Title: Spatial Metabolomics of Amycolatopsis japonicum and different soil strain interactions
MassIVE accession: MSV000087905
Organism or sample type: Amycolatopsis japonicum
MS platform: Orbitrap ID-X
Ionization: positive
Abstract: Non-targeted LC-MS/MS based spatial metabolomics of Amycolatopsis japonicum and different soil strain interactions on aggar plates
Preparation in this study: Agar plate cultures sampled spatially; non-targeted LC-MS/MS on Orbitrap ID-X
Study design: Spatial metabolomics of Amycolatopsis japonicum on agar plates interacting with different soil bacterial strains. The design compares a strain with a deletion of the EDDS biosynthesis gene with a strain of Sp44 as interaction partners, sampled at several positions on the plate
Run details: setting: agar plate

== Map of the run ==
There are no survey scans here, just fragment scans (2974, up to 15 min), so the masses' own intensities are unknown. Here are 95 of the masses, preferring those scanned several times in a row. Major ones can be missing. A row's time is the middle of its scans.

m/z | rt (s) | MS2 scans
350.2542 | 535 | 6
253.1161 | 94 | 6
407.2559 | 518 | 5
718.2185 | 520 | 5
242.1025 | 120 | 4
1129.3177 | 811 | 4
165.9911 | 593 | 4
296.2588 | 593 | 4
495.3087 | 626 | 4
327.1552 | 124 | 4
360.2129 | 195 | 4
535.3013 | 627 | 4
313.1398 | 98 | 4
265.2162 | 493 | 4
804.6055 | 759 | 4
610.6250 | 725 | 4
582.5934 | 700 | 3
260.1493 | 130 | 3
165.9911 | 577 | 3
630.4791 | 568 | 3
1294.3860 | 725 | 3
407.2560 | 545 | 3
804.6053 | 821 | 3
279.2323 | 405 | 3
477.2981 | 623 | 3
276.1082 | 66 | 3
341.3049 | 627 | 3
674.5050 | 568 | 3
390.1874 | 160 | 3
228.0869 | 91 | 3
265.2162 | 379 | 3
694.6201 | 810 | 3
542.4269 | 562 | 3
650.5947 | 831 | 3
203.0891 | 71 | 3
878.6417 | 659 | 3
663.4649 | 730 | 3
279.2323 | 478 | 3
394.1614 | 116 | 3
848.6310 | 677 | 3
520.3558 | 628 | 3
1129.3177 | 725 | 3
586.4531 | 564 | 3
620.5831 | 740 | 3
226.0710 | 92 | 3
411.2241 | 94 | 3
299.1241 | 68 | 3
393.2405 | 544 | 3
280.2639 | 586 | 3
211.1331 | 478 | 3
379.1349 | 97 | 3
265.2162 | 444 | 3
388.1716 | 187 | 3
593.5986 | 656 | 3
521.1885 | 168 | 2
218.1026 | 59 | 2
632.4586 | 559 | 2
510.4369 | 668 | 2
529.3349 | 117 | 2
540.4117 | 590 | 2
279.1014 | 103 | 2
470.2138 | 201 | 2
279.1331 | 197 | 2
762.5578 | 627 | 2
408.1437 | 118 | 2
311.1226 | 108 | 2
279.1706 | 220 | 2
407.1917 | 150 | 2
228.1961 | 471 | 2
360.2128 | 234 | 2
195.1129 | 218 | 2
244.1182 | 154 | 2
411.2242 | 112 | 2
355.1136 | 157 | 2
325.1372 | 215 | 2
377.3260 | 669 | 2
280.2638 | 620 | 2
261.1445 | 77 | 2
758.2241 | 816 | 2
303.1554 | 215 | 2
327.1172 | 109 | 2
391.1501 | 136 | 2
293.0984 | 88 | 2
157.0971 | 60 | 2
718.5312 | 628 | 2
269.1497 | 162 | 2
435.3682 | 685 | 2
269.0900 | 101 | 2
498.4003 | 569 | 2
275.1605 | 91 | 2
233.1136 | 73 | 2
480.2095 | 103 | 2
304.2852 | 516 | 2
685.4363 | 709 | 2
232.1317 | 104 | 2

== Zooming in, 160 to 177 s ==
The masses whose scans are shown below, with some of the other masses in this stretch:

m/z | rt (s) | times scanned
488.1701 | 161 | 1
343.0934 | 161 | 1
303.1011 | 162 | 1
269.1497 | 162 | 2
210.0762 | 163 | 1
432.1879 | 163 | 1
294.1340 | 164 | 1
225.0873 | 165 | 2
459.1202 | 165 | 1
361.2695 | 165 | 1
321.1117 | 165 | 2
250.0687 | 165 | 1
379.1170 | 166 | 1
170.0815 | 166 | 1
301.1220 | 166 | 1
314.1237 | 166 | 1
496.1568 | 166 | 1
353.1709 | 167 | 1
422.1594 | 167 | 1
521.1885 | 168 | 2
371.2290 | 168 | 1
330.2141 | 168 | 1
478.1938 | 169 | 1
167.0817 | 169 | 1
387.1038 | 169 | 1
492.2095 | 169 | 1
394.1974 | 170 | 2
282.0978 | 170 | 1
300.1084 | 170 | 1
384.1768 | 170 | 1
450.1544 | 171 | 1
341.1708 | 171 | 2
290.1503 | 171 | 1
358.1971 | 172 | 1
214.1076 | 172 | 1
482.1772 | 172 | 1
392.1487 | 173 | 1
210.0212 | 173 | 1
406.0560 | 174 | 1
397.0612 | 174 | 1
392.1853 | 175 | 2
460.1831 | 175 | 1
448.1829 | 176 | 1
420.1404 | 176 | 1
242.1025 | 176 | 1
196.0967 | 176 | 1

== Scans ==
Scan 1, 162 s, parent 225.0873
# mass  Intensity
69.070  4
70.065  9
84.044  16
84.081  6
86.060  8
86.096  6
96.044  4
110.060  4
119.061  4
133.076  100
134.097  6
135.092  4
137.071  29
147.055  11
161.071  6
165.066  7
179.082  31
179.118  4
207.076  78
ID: Assigned ions: 207.076 C10H11N2O3+, 179.082 C9H11N2O2+, 147.055 C8H7N2O+, 137.071 C7H9N2O+, 133.076 C8H9N2+, 84.044 C4H6NO+. C10H13N2O4+; most likely C10H12N2O4 as [M+H]+. No structure assigned. Estimated probability 0.92.
Structure candidates for C10H12N2O4 [M+H]+, most likely first: 3-[5-(2-carboxyethyl)pyrazin-2-yl]propanoic acid, O=C(O)CCc1cnc(CCC(=O)O)cn1: 0.27 | something else: 0.73

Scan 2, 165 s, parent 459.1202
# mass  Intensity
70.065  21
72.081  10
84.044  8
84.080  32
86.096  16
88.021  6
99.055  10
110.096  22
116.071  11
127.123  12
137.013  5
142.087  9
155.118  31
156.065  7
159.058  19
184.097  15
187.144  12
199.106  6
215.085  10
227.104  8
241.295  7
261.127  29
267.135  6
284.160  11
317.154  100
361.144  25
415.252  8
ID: Fragments: 261.127 C11H21N2O3S+, 159.058 C6H11N2OS+, 155.118 C8H15N2O+, 110.096 C7H12N+, 84.080 C5H10N+, 70.065 C4H8N+. Tentative composition C15H28N2O10PS+. Estimated probability 0.58.
Structure candidates for C15H27N2O10PS [M+H]+, most likely first: CC(C)(COP(=O)(O)O)C(O)C(=O)NCCC(=O)NCCSC(=O)CCC(=O)O: 0.26 | CC(C(=O)O)C(=O)SCCNC(=O)CCNC(=O)C(O)C(C)(C)COP(=O)(O)O: 0.07 | CC(C)(COP(=O)(O)O)C(O)C(=O)NCCC(=O)NCCCSC(=O)CC(=O)O (in silico): 0.03 | something else: 0.64

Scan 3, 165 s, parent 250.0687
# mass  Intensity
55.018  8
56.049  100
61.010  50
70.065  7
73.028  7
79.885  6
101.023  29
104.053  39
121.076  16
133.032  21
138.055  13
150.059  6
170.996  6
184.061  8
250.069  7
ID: Ion formula C10H13NNaO5+; adduct and structure open. Another ion of the same compound would help confirm this. Estimated probability 0.96.

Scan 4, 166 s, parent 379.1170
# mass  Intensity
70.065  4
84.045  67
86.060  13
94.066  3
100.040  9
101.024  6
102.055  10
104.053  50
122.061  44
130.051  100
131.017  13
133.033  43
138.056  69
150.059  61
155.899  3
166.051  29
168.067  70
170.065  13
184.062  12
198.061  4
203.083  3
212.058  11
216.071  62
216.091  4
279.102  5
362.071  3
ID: Low-mass fragments fit 102.055 C4H8NO2+, 101.024 C4H5O3+, 100.040 C4H6NO2+, 86.060 C4H8NO+, 84.045 C4H6NO+. Possible markers: 84.045 (glutamate or glutamine fragment).

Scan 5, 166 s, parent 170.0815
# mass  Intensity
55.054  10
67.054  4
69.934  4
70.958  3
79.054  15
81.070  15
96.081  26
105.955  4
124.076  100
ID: Fragment formulas: 124.076 C7H10NO+, 96.081 C6H10N+, 79.054 C6H7+. Ion formula C8H12NO3+; adduct and structure open. Estimated probability 1.00.

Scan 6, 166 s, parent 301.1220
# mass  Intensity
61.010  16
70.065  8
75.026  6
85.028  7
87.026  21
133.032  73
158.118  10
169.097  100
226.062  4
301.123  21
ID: Assigned ions: 169.097 C8H13N2O2+, 133.032 C5H9O2S+, 87.026 C4H7S+. Ion formula C13H21N2O4S+; adduct and structure open. Estimated probability 0.91.

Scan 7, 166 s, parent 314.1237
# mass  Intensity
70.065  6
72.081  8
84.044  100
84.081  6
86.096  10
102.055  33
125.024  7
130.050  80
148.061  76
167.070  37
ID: Assigned ions: 167.070 C9H11O3+, 148.061 C5H10NO4+, 130.050 C5H8NO3+, 102.055 C4H8NO2+, 86.096 C5H12N+, 84.044 C4H6NO+. Ion formula C14H20NO7+; adduct and structure open. Estimated probability 1.00.

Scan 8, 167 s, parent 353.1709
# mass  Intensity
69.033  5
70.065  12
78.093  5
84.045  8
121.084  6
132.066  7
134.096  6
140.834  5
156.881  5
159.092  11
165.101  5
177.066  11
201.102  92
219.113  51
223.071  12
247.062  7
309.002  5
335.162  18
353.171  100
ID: Assigned ions: 219.113 C12H15N2O2+, 201.102 C12H13N2O+. C17H25N2O6+; most likely C17H24N2O6 as [M+H]+. No structure assigned. Estimated probability 0.89.

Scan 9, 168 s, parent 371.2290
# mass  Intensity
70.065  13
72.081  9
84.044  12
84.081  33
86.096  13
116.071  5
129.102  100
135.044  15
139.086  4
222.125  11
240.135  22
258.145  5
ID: Ion formula C17H31N4O5+; adduct and structure open. Estimated probability 1.00.
Structure candidates, most likely first: Glu-Lys-Leu, CC(C)CC(NC(=O)C(CCCCN)NC(=O)C(N)CCC(=O)O)C(=O)O as [M+H-H2O]+: 0.06 | CC(C)CC(NC(=O)C(CCCCN)NC(=O)C1CCC(=O)N1)C(=O)O as [M+H]+ (in silico): 0.04 | Glu-Lys-Ile, CCC(C)C(NC(=O)C(CCCCN)NC(=O)C(N)CCC(=O)O)C(=O)O as [M+H-H2O]+: 0.04 | something else: 0.86

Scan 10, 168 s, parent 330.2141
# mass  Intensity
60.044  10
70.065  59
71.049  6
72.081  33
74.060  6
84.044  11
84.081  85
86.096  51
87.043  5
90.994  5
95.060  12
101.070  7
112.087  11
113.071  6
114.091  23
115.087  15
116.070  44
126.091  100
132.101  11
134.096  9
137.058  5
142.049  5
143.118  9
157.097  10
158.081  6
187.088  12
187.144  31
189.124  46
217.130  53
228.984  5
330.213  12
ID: Fragments: 126.091 C7H12NO+, 84.081 C5H10N+, 70.065 C4H8N+. C14H28N5O4+; most likely C14H27N5O4 as [M+H]+. No structure assigned. Estimated probability 0.99.

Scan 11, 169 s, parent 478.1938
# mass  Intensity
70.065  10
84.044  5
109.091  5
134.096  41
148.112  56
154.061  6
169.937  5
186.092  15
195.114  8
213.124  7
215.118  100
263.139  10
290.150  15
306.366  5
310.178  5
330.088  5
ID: Low-mass fragments fit 148.112 C10H14N+, 134.096 C9H12N+, 84.044 C4H6NO+, 70.065 C4H8N+.

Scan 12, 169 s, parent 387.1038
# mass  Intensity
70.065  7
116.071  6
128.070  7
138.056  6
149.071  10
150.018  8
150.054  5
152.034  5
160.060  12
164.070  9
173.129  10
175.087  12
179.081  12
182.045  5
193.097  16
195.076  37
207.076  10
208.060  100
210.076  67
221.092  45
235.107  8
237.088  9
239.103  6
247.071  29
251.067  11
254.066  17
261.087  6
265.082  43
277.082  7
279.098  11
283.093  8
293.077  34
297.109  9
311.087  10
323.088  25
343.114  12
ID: Ranked ion formulas (unconfirmed): C15H19N2O10+ 0.84. If right, neutral C15H18N2O10, [M+H]+. Under C15H19N2O10+: assigned product ions: 265.082 C12H13N2O5+, 221.092 C11H13N2O3+, 210.076 C10H12NO4+, 208.060 C10H10NO4+. Neutral losses: CO2 to 343.114.

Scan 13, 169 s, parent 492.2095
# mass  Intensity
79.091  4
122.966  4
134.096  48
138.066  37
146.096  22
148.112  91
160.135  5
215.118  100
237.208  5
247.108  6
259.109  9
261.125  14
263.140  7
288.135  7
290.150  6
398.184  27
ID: Low-mass fragments fit 148.112 C10H14N+, 146.096 C10H12N+, 138.066 C6H8N3O+, 134.096 C9H12N+.

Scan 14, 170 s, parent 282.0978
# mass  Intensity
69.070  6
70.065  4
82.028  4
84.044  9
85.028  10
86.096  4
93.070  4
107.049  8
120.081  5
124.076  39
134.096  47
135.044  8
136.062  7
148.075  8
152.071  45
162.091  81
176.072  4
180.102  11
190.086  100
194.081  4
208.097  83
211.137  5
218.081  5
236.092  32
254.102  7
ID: Assigned ions: 208.097 C11H14NO3+, 190.086 C11H12NO2+. Ion formula C13H16NO6+; adduct and structure open. Estimated probability 0.99. Class: Carboxylic acids and derivatives.

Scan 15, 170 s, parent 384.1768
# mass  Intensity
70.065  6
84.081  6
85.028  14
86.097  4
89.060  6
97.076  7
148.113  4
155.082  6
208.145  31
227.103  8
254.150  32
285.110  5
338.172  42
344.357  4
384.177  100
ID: Assigned product ions: 338.172 C16H24N3O5+, 254.150 C12H20N3O3+, 208.145 C11H18N3O+, 85.028 C4H5O2+. Tentative composition C17H26N3O7+. Estimated probability 0.82.

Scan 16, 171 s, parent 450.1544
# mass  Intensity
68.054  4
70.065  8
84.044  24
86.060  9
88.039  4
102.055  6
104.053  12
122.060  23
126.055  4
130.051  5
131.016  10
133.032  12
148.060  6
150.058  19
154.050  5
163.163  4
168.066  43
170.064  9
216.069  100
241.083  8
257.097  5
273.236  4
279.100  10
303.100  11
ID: Fragments: 216.069 C9H14NO3S+, 168.066 C8H10NO3+. C17H28N3O9S+; most likely C17H27N3O9S as [M+H]+. No structure assigned. Estimated probability 0.94. Class: Carboxylic acids and derivatives.
Structure candidates for C17H27N3O9S [M+H]+, most likely first: CSCCC(NC(=O)CCC(NC(=O)CCC(NC(C)=O)C(=O)O)C(=O)O)C(=O)O (in silico): 0.15 | something else: 0.85

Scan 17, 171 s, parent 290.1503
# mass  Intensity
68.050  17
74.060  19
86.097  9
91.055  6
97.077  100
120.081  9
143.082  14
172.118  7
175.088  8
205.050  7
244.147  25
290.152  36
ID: Fragment formulas: 97.077 C5H9N2+, 74.060 C3H8NO+. C15H20N3O3+; most likely C15H19N3O3 as [M+H]+. No structure assigned. Estimated probability 0.81. Class: Carboxylic acids and derivatives.
Structure candidates for C15H19N3O3 [M+H]+, most likely first: CC1=NCCC(C(=O)NC(Cc2ccccc2)C(=O)O)N1 (in silico): 0.12 | something else: 0.88

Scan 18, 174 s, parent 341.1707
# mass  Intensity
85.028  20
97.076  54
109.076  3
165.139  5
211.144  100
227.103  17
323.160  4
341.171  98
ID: Assigned product ions: 227.103 C10H15N2O4+, 211.144 C11H19N2O2+, 97.076 C5H9N2+, 85.028 C4H5O2+. Ion formula C16H25N2O6+; adduct and structure open. Estimated probability 0.99. Class: Carboxylic acids and derivatives.

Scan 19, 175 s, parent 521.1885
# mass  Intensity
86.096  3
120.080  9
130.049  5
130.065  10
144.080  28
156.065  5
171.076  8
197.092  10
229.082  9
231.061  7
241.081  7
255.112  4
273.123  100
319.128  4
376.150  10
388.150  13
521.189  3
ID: Ranked ion formulas (unconfirmed): C23H29N4O10+ 0.14. Low-mass fragments fit 171.076 C7H11N2O3+, 144.080 C10H10N+, 130.065 C9H8N+, 130.049 C5H8NO3+, 120.080 C8H10N+.

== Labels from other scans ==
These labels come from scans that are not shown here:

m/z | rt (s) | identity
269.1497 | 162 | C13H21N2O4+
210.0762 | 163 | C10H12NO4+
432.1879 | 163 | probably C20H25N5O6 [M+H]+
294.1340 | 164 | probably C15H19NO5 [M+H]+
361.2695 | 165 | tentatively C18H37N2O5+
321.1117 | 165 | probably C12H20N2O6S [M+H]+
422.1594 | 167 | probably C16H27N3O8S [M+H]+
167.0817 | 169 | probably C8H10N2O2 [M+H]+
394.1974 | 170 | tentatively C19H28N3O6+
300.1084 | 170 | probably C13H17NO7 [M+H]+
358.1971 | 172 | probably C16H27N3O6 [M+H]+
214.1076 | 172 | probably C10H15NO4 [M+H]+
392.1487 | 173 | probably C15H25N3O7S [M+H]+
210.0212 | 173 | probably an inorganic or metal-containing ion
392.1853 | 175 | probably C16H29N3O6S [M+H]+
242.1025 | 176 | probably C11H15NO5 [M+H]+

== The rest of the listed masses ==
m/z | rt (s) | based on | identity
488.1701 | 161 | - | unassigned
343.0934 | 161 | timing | probably [M+Na]+ of the molecule that gives 321.1117 (C12H20N2O6S)
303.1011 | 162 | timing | probably [M+H-H2O]+ of the molecule that gives 321.1117 (C12H20N2O6S)
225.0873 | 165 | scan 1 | probably C10H12N2O4 [M+H]+
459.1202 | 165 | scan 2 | tentatively C15H28N2O10PS+
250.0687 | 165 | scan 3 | probably C10H13NNaO5+
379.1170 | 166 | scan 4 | unassigned
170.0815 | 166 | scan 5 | C8H12NO3+
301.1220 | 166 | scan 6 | C13H21N2O4S+
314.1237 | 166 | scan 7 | C14H20NO7+
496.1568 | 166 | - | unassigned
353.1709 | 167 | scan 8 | probably C17H24N2O6 [M+H]+
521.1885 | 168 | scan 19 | unassigned
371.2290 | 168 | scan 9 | C17H31N4O5+
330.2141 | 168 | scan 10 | probably C14H27N5O4 [M+H]+
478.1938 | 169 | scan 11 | unassigned
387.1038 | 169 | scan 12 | unassigned
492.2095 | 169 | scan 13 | unassigned
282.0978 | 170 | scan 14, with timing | probably [M+H-H2O]+ of the molecule that gives 300.1084 (C13H17NO7)
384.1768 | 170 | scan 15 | tentatively C17H26N3O7+
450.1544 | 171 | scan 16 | probably C17H27N3O9S [M+H]+
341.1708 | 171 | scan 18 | C16H25N2O6+
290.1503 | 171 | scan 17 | probably C15H19N3O3 [M+H]+
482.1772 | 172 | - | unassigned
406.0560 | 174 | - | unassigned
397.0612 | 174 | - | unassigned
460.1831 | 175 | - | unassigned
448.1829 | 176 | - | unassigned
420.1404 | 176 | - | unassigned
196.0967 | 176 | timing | probably [M+H-H2O]+ of the molecule that gives 214.1076 (C10H15NO4)

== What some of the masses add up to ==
- At 165 s, 3 masses probably come from one molecule, C12H20N2O6S: 321.1117 [M+H]+, 343.0934 [M+Na]+ and 303.1011 [M+H-H2O]+.
- At 170 s, 2 masses probably come from one molecule, C13H17NO7: 300.1084 [M+H]+ and 282.0978 [M+H-H2O]+.
- At 172 s, 2 masses probably come from one molecule, C10H15NO4: 214.1076 [M+H]+ and 196.0967 [M+H-H2O]+.